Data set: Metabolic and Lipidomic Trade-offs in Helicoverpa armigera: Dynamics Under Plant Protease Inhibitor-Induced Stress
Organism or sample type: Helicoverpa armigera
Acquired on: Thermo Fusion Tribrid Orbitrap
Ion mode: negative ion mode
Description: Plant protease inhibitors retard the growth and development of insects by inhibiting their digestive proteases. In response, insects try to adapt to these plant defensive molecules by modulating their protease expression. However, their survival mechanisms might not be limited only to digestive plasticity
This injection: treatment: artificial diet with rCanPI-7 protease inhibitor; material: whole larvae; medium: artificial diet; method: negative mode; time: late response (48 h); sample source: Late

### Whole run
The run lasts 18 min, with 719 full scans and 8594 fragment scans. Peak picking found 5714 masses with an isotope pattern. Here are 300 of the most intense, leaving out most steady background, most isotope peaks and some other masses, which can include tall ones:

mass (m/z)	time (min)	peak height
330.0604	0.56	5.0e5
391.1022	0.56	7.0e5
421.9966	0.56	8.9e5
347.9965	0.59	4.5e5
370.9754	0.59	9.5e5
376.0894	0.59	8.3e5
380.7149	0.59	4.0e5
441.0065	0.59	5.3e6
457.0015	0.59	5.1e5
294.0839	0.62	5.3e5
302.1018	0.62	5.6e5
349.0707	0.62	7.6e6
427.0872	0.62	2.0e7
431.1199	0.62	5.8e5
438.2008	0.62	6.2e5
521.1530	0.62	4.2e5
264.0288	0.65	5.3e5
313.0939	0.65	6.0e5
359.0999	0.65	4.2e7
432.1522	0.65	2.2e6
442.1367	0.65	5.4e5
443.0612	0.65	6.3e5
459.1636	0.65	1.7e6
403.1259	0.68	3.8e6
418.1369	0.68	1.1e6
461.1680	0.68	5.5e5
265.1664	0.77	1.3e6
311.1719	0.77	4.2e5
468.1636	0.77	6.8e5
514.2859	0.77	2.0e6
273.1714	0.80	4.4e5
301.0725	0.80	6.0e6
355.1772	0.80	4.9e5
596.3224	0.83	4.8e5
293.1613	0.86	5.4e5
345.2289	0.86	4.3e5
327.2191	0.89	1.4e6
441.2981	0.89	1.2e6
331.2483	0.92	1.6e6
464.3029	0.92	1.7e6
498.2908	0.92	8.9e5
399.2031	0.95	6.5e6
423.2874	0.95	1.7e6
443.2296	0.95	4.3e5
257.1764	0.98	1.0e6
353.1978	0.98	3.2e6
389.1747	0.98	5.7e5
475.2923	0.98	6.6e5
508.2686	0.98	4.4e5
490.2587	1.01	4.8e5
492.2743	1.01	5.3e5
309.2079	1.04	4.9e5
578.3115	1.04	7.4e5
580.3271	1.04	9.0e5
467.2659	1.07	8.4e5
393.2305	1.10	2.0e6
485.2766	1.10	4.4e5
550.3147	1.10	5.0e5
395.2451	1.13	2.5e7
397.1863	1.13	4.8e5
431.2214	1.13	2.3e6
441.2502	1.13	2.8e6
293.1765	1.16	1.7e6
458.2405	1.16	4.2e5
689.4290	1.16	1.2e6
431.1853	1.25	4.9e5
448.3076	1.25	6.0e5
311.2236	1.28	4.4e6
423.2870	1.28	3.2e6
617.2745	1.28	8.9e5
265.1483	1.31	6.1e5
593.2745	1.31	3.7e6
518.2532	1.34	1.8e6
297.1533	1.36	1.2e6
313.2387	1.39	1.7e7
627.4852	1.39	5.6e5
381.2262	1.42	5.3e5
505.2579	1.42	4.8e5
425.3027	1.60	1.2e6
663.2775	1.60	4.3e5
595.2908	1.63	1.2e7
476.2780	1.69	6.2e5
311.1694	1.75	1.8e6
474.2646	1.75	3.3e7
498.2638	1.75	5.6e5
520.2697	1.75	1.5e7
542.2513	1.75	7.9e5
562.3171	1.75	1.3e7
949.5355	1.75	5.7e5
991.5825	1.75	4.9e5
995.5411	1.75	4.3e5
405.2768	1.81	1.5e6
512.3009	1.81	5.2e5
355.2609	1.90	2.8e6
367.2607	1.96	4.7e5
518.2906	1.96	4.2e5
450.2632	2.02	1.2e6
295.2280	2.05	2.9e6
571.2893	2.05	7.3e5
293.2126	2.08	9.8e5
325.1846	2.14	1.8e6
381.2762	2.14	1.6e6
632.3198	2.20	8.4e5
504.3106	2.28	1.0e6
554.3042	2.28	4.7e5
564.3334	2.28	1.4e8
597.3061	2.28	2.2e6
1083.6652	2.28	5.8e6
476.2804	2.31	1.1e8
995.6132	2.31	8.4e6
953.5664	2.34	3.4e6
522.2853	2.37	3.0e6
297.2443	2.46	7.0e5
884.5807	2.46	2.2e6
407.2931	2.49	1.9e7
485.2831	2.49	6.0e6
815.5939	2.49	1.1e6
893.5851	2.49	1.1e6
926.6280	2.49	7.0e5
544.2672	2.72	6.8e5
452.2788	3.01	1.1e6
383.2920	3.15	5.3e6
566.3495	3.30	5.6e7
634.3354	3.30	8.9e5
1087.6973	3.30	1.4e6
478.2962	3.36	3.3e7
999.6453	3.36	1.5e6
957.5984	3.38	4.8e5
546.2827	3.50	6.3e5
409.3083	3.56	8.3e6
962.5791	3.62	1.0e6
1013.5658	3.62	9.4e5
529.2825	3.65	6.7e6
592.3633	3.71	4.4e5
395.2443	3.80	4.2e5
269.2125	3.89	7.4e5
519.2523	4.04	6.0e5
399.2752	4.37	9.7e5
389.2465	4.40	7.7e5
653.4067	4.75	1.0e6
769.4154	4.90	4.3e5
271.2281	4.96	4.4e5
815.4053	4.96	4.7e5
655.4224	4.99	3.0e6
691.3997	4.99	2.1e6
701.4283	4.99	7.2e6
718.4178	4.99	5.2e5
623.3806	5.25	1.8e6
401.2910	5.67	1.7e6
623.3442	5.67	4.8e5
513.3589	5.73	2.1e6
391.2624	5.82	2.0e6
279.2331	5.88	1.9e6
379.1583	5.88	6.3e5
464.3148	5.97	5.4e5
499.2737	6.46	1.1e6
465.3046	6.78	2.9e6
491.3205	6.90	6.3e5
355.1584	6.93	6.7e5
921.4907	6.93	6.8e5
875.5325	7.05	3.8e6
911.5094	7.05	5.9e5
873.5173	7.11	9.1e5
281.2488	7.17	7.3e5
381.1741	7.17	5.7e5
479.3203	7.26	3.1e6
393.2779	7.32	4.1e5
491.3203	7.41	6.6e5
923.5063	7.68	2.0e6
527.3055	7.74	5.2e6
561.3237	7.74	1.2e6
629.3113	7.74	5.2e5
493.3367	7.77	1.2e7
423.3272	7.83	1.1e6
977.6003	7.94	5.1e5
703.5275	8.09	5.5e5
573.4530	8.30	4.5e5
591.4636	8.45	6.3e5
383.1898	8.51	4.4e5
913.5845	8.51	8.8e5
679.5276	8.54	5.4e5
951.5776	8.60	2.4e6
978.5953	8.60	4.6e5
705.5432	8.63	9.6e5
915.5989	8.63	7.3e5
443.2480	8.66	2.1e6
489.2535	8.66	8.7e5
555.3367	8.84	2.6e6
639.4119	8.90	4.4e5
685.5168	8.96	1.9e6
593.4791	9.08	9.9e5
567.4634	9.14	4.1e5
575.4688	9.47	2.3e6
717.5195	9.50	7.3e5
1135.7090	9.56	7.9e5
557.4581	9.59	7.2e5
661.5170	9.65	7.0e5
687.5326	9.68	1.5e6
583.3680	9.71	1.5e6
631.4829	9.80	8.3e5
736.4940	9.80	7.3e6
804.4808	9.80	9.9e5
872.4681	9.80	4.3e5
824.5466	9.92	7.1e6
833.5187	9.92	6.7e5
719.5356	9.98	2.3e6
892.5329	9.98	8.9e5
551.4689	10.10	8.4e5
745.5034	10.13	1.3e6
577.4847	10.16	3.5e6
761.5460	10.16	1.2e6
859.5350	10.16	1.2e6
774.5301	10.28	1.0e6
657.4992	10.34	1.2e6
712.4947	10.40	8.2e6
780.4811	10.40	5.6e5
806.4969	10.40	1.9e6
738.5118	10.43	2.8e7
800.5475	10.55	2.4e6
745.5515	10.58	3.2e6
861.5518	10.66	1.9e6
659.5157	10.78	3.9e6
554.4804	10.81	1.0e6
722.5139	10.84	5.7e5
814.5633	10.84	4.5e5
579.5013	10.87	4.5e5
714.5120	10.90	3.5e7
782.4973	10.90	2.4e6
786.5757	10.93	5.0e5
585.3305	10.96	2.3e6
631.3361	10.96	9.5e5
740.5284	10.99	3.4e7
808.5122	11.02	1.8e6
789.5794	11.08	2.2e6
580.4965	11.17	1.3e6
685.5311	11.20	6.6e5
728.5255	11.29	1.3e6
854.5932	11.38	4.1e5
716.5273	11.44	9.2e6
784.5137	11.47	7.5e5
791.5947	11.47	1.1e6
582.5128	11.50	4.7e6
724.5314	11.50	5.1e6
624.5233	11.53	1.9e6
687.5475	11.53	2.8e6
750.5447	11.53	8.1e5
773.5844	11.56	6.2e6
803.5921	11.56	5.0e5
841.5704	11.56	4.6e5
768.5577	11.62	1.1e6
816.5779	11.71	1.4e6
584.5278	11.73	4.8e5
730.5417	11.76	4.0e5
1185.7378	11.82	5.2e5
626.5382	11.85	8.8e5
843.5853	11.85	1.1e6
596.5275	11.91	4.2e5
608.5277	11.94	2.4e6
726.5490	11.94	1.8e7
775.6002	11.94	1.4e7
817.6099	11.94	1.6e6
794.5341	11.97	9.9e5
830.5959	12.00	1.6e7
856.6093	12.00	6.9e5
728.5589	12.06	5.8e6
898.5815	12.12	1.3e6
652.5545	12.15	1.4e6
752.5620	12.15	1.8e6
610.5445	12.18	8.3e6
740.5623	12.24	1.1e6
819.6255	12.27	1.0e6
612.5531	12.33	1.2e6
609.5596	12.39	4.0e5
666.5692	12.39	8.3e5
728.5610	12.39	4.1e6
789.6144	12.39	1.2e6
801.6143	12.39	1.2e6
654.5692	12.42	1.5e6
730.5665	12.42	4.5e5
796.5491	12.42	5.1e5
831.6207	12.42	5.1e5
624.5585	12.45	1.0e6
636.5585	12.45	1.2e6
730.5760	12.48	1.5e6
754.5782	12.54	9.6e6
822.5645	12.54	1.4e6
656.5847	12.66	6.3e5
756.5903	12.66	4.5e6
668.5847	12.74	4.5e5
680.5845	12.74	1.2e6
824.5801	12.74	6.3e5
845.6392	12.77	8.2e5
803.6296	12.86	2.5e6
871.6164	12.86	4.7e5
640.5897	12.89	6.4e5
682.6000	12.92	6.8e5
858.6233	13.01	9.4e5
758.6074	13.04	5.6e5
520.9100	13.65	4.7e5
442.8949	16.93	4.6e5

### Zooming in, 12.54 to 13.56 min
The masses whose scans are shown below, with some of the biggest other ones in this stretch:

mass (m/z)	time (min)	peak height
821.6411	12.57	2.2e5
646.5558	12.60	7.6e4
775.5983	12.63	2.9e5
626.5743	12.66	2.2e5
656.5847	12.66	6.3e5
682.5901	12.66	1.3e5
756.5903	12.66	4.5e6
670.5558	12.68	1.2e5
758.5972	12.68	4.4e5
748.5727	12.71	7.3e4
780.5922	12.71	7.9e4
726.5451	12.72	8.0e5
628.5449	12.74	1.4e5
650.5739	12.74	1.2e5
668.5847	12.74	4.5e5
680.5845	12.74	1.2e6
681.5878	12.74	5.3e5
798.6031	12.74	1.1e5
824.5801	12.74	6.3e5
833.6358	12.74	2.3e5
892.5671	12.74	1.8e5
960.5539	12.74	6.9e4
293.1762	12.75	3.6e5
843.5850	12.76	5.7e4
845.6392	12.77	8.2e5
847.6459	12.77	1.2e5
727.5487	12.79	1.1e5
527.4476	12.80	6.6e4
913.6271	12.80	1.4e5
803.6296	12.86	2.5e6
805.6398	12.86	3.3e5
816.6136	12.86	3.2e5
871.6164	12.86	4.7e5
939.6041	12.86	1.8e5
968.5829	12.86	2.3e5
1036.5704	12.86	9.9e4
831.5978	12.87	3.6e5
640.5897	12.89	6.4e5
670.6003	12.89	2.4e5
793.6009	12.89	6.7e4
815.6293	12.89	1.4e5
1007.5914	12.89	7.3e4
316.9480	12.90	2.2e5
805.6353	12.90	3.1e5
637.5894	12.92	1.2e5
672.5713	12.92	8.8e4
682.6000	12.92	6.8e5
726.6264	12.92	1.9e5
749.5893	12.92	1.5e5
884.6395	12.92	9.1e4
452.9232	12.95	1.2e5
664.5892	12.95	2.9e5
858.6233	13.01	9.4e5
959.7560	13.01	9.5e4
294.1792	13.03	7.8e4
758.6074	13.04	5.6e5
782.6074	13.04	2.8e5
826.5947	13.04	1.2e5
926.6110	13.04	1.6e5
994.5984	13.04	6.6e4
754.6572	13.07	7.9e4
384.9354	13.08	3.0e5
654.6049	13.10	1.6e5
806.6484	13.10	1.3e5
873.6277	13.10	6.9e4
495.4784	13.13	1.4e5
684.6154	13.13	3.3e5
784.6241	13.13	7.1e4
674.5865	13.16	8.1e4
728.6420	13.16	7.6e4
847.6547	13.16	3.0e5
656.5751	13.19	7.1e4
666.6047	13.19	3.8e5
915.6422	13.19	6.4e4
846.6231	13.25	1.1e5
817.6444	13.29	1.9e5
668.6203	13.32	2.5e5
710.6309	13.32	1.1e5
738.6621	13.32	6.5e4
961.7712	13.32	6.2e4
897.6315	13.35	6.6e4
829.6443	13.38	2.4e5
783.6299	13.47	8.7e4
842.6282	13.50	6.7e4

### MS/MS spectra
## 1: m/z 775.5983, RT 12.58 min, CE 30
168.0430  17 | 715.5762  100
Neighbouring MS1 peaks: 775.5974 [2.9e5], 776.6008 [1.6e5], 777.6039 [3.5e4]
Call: [M+HCOO]- of SM 36:1;O2, C41H83N2O6P. Estimated probability 0.96.
Peak assignments:
- 168.0430 C4H11NO4P-
- 715.5762 C40H80N2O6P- loss of C2H4O2

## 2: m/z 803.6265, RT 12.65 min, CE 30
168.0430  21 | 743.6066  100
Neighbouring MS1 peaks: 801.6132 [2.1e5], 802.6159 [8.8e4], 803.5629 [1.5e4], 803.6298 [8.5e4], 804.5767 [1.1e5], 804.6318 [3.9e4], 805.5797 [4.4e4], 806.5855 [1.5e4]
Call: Lipid: SM 38:1;O2 (C43H87N2O6P, [M+HCOO]-). Sum composition; the individual chains are not resolved.
Peak assignments:
- 168.0430 C4H11NO4P-
- 743.6066 C42H84N2O6P- loss of C2H4O2

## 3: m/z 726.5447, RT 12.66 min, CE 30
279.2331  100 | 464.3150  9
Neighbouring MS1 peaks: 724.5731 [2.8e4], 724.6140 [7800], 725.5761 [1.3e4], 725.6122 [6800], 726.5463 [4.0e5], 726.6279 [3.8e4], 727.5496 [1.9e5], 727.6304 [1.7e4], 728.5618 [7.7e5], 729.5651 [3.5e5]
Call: C41H77NO7P-; most likely C41H78NO7P as [M-H]-. No structure assigned. Estimated probability 1.00. Likely class: Glycerophospholipids.
Peak assignments:
- 279.2331 C18H31O2-
- 464.3150 C23H47NO6P-

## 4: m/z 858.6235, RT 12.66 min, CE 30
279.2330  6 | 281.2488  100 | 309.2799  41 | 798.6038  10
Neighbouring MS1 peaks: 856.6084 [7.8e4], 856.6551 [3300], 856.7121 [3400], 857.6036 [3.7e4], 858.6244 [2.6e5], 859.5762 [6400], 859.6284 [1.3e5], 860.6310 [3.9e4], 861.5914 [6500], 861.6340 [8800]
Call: Lipid: PC 18:1_20:1 (C46H88NO8P, [M+HCOO]-). Chain lengths come from the fragments; sn-positions and double-bond positions are open.
Peak assignments:
- 279.2330 C18H31O2-
- 281.2488 C18H33O2-
- 309.2799 C20H37O2-
- 798.6038 C45H85NO8P- loss of C2H4O2

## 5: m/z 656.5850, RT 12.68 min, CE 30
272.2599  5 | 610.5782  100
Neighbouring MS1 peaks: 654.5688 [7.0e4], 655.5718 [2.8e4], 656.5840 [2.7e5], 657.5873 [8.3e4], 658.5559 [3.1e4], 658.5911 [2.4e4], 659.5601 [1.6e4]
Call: Composition C39H78NO6-; not identified further. Estimated probability 1.00. Likely class: Sphingolipids.
Peak assignments:
- 272.2599 C16H34NO2-
- 610.5782 C38H76NO4- loss of CH2O2

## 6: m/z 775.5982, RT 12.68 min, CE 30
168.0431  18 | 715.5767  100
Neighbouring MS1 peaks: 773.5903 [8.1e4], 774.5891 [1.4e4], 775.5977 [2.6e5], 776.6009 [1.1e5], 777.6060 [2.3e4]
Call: [M+HCOO]- of SM 36:1;O2, C41H83N2O6P. Estimated probability 0.96.
Peak assignments:
- 168.0431 C4H11NO4P-
- 715.5767 C40H80N2O6P- loss of C2H4O2

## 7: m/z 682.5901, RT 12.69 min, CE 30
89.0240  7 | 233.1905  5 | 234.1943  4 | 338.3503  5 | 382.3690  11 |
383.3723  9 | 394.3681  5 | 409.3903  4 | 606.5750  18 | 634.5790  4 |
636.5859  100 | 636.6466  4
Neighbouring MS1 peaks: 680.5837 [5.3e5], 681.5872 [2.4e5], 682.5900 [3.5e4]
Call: Composition C41H78NO6-; not identified further. The selected precursor is its M+2 isotope peak.

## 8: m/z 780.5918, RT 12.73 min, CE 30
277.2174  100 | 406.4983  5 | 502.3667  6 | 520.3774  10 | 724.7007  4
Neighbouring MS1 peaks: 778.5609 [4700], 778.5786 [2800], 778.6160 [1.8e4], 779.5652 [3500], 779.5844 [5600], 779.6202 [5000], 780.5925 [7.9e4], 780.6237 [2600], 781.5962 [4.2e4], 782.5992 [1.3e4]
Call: Probably PE O-40:4, C45H84NO7P, as [M-H]-. Estimated probability 0.75.
Peak assignments:
- 277.2174 C18H29O2-
- 502.3667 C27H53NO5P-
- 520.3774 C27H55NO6P-

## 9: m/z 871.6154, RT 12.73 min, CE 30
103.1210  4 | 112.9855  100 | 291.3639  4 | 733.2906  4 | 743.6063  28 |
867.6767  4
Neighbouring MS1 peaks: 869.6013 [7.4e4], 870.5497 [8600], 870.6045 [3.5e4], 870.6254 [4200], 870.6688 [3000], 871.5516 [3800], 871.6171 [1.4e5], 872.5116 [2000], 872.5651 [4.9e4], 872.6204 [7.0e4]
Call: Elutes with scan 2, and the two masses fit one molecule, C43H87N2O6P, as [M+HCOO]- there and [M+HCOO+HCOONa]- here. The ion is then C45H89N2NaO10P-.
Peak assignments:
- 112.9855 C2H2NaO4-

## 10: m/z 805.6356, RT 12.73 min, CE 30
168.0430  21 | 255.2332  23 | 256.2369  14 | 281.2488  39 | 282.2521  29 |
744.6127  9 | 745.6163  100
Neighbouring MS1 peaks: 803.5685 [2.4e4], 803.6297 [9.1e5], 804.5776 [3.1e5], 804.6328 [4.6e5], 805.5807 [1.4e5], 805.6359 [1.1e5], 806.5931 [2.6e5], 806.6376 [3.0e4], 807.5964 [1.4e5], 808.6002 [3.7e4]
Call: Probably SM 38:1;O2, C43H87N2O6P, as [M+HCOO]-. The selected precursor is its M+2 isotope peak. Estimated probability 0.78. The spectrum may be mixed.

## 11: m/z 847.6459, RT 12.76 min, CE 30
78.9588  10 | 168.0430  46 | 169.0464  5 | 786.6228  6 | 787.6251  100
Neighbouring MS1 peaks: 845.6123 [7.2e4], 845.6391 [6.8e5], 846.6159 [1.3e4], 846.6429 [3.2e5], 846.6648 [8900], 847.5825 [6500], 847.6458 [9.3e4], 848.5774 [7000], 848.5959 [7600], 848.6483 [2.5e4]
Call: Tentatively the lipid SM 40:2;O3 (C45H89N2O7P, [M+HCOO]-). The selected precursor is its M+2 isotope peak. Estimated probability 0.69.

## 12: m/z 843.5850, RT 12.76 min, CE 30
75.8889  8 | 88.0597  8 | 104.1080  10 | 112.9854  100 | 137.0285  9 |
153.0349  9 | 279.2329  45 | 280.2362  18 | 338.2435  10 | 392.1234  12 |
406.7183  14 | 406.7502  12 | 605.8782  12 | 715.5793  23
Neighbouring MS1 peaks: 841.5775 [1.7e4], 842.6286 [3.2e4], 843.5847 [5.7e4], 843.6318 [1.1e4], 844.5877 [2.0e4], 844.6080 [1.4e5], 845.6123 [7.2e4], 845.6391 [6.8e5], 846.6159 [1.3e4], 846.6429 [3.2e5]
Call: Best ion formula, uncertain: C43H85N2NaO10P-. Another ion of the same compound would help confirm this. Estimated probability 0.80.
Peak assignments:
- 104.1080 C5H14NO-
- 112.9854 C2H2NaO4-
- 279.2329 C18H31O2-

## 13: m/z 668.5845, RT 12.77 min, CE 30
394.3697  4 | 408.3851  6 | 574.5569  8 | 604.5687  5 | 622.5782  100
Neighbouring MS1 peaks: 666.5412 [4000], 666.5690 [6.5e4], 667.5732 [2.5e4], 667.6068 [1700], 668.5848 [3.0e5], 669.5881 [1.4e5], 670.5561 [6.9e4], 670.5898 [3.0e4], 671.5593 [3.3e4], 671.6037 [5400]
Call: Composition C40H78NO6-; not identified further. Estimated probability 1.00. Likely class: Fatty Acyls.
Peak assignments:
- 394.3697 C25H48NO2-
- 408.3851 C26H50NO2-
- 574.5569 C38H72NO2- loss of C2H6O4
- 604.5687 C39H74NO3- loss of CH2O2 + H2O
- 622.5782 C39H76NO4- loss of CH2O2

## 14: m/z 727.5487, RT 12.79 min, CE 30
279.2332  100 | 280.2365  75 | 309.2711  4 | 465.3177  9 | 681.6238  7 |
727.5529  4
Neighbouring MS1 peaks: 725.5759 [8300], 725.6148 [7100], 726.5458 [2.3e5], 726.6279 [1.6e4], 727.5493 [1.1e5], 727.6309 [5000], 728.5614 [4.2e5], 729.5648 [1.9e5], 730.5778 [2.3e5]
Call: Tentatively the lipid PE O-36:3 (C41H78NO7P, [M-H]-). The selected precursor is its M+1 isotope peak. Estimated probability 0.53.

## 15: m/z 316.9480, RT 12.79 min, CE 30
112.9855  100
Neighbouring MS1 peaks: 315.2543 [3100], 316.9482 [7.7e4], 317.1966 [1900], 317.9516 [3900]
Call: Likely inorganic or metal-containing ion. Estimated probability 0.65.

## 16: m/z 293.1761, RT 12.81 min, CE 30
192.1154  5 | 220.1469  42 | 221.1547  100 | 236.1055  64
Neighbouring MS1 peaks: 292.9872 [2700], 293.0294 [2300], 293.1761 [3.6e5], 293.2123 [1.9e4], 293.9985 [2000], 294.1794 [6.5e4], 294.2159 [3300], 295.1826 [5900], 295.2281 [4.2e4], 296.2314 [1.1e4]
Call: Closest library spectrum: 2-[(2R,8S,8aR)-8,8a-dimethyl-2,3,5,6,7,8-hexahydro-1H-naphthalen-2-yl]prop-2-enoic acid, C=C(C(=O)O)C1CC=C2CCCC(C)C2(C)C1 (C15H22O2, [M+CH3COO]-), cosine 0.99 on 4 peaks; too weak to name it. Candidate ion formulas, none certain: C17H25O4-, score 0.88.

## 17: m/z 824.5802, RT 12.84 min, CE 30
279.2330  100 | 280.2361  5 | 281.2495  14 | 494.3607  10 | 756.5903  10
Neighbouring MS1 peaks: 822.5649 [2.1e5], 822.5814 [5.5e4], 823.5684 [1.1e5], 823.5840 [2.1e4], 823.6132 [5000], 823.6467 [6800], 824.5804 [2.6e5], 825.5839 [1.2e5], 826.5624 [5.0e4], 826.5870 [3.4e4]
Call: Probably PE O-38:2, C43H84NO7P, as [M-H+HCOONa]-. Another ion of the same compound would help confirm this. Estimated probability 0.77.
Peak assignments:
- 279.2330 C18H31O2-
- 281.2495 C18H33O2-
- 494.3607 C25H53NO6P-

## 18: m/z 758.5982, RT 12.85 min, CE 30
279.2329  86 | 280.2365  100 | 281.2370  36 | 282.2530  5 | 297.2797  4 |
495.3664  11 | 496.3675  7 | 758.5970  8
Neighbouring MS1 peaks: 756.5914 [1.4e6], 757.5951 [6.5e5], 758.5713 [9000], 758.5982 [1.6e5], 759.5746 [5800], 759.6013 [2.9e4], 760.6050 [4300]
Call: Best ion formula, uncertain: C43H83NO7P-. Estimated probability 0.88. Likely class: Glycerophospholipids. The selected precursor is its M+2 isotope peak.

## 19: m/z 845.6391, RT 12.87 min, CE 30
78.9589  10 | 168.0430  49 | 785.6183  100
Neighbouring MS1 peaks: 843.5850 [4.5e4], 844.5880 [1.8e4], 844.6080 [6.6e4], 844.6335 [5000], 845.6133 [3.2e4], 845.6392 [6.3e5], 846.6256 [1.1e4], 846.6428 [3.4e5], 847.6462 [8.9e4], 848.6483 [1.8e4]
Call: Tentatively the lipid SM 40:2;O3 (C45H89N2O7P, [M+HCOO]-). Estimated probability 0.83.
Peak assignments:
- 78.9589 O3P-
- 168.0430 C4H11NO4P-
- 785.6183 C44H86N2O7P- loss of C2H4O2

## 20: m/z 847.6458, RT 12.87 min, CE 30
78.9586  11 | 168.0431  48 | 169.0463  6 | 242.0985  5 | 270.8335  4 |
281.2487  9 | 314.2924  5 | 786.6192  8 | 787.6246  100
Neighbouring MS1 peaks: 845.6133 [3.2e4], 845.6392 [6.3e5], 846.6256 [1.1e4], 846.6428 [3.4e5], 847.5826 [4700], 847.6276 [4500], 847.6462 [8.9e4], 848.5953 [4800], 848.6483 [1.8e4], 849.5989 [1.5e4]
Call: Tentatively the lipid SM 40:2;O3 (C45H89N2O7P, [M+HCOO]-). The selected precursor is its M+2 isotope peak. Estimated probability 0.56.

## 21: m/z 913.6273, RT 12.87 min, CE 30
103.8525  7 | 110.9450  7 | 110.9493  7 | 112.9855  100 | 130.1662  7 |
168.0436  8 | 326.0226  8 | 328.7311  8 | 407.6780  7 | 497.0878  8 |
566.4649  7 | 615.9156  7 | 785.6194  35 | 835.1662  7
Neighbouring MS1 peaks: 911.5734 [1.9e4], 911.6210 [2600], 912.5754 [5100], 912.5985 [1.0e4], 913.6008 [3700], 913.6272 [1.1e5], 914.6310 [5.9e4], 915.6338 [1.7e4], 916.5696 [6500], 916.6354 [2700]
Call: Appears at about the same time as scan 19, and the two masses fit one molecule, C45H89N2O7P, as [M+HCOO]- there and [M+HCOO+HCOONa]- here. The ion is then C47H91N2NaO11P-.
Peak assignments:
- 112.9855 C2H2NaO4-

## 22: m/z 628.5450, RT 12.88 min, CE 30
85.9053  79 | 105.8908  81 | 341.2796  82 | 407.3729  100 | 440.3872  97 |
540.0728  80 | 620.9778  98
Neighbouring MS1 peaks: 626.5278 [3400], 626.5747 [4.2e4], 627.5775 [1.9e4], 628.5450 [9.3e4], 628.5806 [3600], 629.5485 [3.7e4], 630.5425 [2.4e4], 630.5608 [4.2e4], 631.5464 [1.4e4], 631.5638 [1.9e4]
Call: Likely inorganic or metal-containing ion. A better scan would help confirm this. Estimated probability 0.78.

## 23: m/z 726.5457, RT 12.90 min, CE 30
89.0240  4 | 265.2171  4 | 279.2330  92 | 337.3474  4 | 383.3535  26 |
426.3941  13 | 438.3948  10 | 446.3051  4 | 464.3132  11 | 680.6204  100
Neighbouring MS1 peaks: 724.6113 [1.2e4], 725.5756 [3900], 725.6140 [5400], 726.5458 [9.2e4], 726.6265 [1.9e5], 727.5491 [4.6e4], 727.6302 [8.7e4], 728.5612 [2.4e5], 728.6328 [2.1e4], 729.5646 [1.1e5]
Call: Composition C41H77NO7P-; not identified further. Estimated probability 0.93. Likely class: Glycerophospholipids. The spectrum may be mixed.
Peak assignments:
- 89.0240 C3H5O3-
- 265.2171 C17H29O2-
- 279.2330 C18H31O2-
- 337.3474 C23H45O-
- 383.3535 C24H47O3-
- 426.3941 C26H52NO3-
- 438.3948 C27H52NO3-
- 446.3051 C23H45NO5P-
- 464.3132 C23H47NO6P-

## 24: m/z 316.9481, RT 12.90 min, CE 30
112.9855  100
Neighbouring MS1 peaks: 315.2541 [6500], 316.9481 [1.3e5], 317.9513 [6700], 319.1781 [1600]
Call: Likely inorganic or metal-containing ion. Estimated probability 0.65.

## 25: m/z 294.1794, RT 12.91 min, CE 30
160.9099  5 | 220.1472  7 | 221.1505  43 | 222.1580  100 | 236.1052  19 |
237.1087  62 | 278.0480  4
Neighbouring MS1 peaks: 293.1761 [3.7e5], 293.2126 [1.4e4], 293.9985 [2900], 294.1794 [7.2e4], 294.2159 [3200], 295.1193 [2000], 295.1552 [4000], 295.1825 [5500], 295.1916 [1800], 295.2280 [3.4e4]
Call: Composition C17H25O4-; not identified further. The selected precursor is its M+1 isotope peak.

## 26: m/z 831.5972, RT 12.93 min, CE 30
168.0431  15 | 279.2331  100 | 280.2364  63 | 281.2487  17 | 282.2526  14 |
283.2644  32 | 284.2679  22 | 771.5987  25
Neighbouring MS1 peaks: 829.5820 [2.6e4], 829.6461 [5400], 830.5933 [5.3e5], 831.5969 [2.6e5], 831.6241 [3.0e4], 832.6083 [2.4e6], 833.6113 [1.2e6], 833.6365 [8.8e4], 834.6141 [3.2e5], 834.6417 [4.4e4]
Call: [M+HCOO]- of PC 36:2, C44H84NO8P. The selected precursor is its M+1 isotope peak. Estimated probability 0.93.

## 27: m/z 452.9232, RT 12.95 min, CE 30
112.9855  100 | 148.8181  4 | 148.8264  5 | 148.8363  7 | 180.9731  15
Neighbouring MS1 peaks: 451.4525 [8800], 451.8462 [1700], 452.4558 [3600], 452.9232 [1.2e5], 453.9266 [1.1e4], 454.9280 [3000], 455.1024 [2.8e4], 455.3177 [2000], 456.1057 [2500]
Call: Likely inorganic or metal-containing ion. Estimated probability 0.80.

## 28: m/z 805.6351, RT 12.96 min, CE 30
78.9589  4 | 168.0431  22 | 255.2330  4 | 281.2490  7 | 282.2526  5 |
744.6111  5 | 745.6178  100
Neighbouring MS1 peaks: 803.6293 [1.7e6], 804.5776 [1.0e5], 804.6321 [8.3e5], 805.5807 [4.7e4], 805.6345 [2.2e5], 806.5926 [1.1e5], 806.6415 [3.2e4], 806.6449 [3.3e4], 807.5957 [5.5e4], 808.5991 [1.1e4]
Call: Best ion formula, uncertain: C44H88N2O8P-. The selected precursor is its M+2 isotope peak.

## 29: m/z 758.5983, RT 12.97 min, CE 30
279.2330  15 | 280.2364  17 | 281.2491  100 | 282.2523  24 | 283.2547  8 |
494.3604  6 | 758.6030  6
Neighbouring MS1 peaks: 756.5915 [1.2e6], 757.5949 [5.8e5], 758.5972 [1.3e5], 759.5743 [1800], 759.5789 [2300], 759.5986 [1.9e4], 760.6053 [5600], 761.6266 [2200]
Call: Probably PE O-38:2, C43H84NO7P, as [M-H]-. The selected precursor is its M+2 isotope peak. Estimated probability 0.82.

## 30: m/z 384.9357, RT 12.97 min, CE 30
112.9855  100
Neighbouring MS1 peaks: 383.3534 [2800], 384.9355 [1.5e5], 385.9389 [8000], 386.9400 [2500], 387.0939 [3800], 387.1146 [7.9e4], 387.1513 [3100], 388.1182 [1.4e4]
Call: Likely inorganic or metal-containing ion. Estimated probability 0.65.

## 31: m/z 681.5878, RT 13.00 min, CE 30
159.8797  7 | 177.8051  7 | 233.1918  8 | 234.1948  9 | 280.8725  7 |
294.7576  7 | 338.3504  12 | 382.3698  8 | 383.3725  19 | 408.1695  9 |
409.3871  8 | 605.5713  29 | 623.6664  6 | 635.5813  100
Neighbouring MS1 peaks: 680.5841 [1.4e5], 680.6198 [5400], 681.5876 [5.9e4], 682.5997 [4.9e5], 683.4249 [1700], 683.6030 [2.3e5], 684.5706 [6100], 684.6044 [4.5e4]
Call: Composition C41H78NO6-; not identified further. The selected precursor is its M+1 isotope peak.

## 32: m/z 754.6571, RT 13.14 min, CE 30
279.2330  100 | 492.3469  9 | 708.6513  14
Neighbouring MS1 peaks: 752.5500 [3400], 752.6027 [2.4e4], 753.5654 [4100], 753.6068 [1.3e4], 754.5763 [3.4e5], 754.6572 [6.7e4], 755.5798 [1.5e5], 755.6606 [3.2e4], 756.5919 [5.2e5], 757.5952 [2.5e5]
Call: Composition C45H88NO7-; not identified further. Estimated probability 1.00. Likely class: Sphingolipids.
Peak assignments:
- 279.2330 C18H31O2-
- 708.6513 C44H86NO5- loss of CH2O2

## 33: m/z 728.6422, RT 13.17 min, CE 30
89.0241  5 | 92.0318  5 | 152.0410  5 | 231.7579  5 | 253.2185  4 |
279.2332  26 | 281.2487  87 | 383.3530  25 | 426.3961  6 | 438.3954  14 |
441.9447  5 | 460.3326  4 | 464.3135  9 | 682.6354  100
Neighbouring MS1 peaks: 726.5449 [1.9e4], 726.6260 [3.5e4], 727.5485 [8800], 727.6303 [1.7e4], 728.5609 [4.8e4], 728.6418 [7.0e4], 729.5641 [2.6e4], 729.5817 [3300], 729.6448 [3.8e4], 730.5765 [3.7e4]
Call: Composition C43H86NO7-; not identified further. Estimated probability 1.00.
Peak assignments:
- 89.0241 C3H5O3-
- 253.2185 C16H29O2-
- 279.2332 C18H31O2-
- 281.2487 C18H33O2-
- 383.3530 C24H47O3-
- 426.3961 C26H52NO3-
- 438.3954 C27H52NO3-
- 682.6354 C42H84NO5- loss of CH2O2

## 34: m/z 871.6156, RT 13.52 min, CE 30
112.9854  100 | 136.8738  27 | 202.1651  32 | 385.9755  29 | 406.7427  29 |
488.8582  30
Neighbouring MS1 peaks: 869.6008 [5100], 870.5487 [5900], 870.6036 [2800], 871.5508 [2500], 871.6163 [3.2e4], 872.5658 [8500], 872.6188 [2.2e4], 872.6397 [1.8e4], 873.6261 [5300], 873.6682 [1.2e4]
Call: This mass peaks at the same time as that of scan 2, and the two masses fit one molecule, C43H87N2O6P, as [M+HCOO]- there and [M+HCOO+HCOONa]- here. The ion is then C45H89N2NaO10P-.

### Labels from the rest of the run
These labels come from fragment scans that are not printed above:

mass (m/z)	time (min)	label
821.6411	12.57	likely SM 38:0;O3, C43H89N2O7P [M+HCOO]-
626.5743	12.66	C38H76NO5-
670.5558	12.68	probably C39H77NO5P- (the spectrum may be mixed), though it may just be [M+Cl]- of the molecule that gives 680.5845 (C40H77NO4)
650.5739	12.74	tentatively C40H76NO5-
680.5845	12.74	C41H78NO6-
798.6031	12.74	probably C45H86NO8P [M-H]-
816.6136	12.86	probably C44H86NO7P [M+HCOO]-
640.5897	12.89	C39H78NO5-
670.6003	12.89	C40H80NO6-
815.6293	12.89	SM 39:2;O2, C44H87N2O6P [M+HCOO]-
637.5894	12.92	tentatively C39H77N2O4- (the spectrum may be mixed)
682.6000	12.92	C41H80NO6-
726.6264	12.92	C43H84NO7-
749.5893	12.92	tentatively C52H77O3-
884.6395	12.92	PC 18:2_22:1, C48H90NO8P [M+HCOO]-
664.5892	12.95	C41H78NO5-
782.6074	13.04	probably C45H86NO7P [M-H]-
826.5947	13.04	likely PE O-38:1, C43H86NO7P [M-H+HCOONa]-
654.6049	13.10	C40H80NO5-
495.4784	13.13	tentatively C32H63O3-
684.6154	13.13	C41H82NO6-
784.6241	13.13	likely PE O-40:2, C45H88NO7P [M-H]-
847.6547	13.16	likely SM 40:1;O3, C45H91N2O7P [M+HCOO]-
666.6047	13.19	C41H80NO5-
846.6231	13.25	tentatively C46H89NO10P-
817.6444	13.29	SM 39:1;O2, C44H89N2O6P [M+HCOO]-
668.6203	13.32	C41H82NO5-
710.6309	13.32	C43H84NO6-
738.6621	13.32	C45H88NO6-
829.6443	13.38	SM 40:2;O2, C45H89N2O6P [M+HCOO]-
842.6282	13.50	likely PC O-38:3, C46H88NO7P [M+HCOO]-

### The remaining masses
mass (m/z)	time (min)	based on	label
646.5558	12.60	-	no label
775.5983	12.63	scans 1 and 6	SM 36:1;O2, C41H83N2O6P [M+HCOO]-
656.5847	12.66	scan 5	C39H78NO6-
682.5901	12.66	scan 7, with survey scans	probably an isotope peak of 680.5845
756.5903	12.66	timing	probably [M-H]- of the molecule that gives 824.5801 (likely PE O-38:2)
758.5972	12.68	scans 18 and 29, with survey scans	probably an isotope peak of 756.5903
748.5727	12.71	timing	probably [M+HCOO+HCOONa]- of the molecule that gives 680.5845 (C40H77NO4)
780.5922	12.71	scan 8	likely PE O-40:4, C45H84NO7P [M-H]-
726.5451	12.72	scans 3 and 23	probably C41H78NO7P [M-H]-
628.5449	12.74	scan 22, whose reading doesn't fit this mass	no label
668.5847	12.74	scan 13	C40H78NO6-
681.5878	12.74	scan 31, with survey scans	probably an isotope peak of 680.5845
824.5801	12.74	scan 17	likely PE O-38:2, C43H84NO7P [M-H+HCOONa]-
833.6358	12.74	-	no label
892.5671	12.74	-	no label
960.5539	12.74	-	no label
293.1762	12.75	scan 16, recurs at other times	no label (perhaps background, or a peak's tail)
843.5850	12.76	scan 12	tentatively C43H85N2NaO10P-
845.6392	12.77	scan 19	tentatively SM 40:2;O3, C45H89N2O7P [M+HCOO]-
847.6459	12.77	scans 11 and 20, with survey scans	probably an isotope peak of 845.6392
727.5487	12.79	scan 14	perhaps an isotope peak of C41H77NO7P-
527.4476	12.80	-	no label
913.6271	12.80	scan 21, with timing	probably [M+HCOO+HCOONa]- of the molecule that gives 845.6392 (tentatively SM 40:2;O3)
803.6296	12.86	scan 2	SM 38:1;O2, C43H87N2O6P [M+HCOO]-
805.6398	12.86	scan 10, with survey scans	probably an isotope peak of 803.6296
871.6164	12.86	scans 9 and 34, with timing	probably [M+HCOO+HCOONa]- of the molecule that gives 803.6296 (SM 38:1;O2)
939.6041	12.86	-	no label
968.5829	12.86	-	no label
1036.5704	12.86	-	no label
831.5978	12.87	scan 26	perhaps an isotope peak of C45H85NO10P-
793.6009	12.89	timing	probably [M+Cl]- of the molecule that gives 803.6296 (SM 38:1;O2)
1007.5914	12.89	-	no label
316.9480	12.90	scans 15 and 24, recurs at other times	probably an inorganic or metal-containing ion (perhaps background, or a peak's tail)
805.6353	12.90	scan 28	perhaps an isotope peak of C44H88N2O8P-
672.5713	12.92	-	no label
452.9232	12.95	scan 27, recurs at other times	probably an inorganic or metal-containing ion (perhaps background, or a peak's tail)
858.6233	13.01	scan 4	PC 18:1_20:1, C46H88NO8P [M+HCOO]-
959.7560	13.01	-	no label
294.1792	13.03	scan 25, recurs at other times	perhaps an isotope peak of C17H25O4- (perhaps background, or a peak's tail)
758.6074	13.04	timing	probably [M-H]- of the molecule that gives 826.5947 (likely PE O-38:1)
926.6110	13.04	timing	probably [M+HCOO+HCOONa]- of the molecule that gives 858.6233 (PC 18:1_20:1)
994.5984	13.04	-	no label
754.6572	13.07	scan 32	C45H88NO7-
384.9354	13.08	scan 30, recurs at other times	probably an inorganic or metal-containing ion (perhaps background, or a peak's tail)
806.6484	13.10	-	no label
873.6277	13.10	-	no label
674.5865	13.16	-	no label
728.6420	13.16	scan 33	C43H86NO7-
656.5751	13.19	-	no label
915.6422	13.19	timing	probably [M+HCOO+HCOONa]- of the molecule that gives 847.6547 (likely SM 40:1;O3)
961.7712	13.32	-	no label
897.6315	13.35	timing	probably [M+HCOO+HCOONa]- of the molecule that gives 829.6443 (SM 40:2;O2)
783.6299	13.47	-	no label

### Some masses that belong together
- At 12.74 min, 2 masses probably come from one molecule, likely PE O-38:2 (C43H84NO7P): 824.5801 [M-H+HCOONa]- and 756.5903 [M-H]-.
- At 12.74 min, 2 masses probably come from one molecule, C40H77NO4: 680.5845 [M+HCOO]- and 748.5727 [M+HCOO+HCOONa]-.
- At 12.77 min, 2 masses probably come from one molecule, tentatively SM 40:2;O3 (C45H89N2O7P): 845.6392 [M+HCOO]- and 913.6271 [M+HCOO+HCOONa]-.
- At 12.86 min, 3 masses probably come from one molecule, SM 38:1;O2 (C43H87N2O6P): 803.6296 [M+HCOO]-, 793.6009 [M+Cl]- and 871.6164 [M+HCOO+HCOONa]-.
- At 13.01 min, 2 masses probably come from one molecule, PC 18:1_20:1 (C46H88NO8P): 858.6233 [M+HCOO]- and 926.6110 [M+HCOO+HCOONa]-.
- At 13.04 min, 2 masses probably come from one molecule, likely PE O-38:1 (C43H86NO7P): 826.5947 [M-H+HCOONa]- and 758.6074 [M-H]-.
- At 13.16 min, 2 masses probably come from one molecule, likely SM 40:1;O3 (C45H91N2O7P): 847.6547 [M+HCOO]- and 915.6422 [M+HCOO+HCOONa]-.
- At 13.38 min, 2 masses probably come from one molecule, SM 40:2;O2 (C45H89N2O6P): 829.6443 [M+HCOO]- and 897.6315 [M+HCOO+HCOONa]-.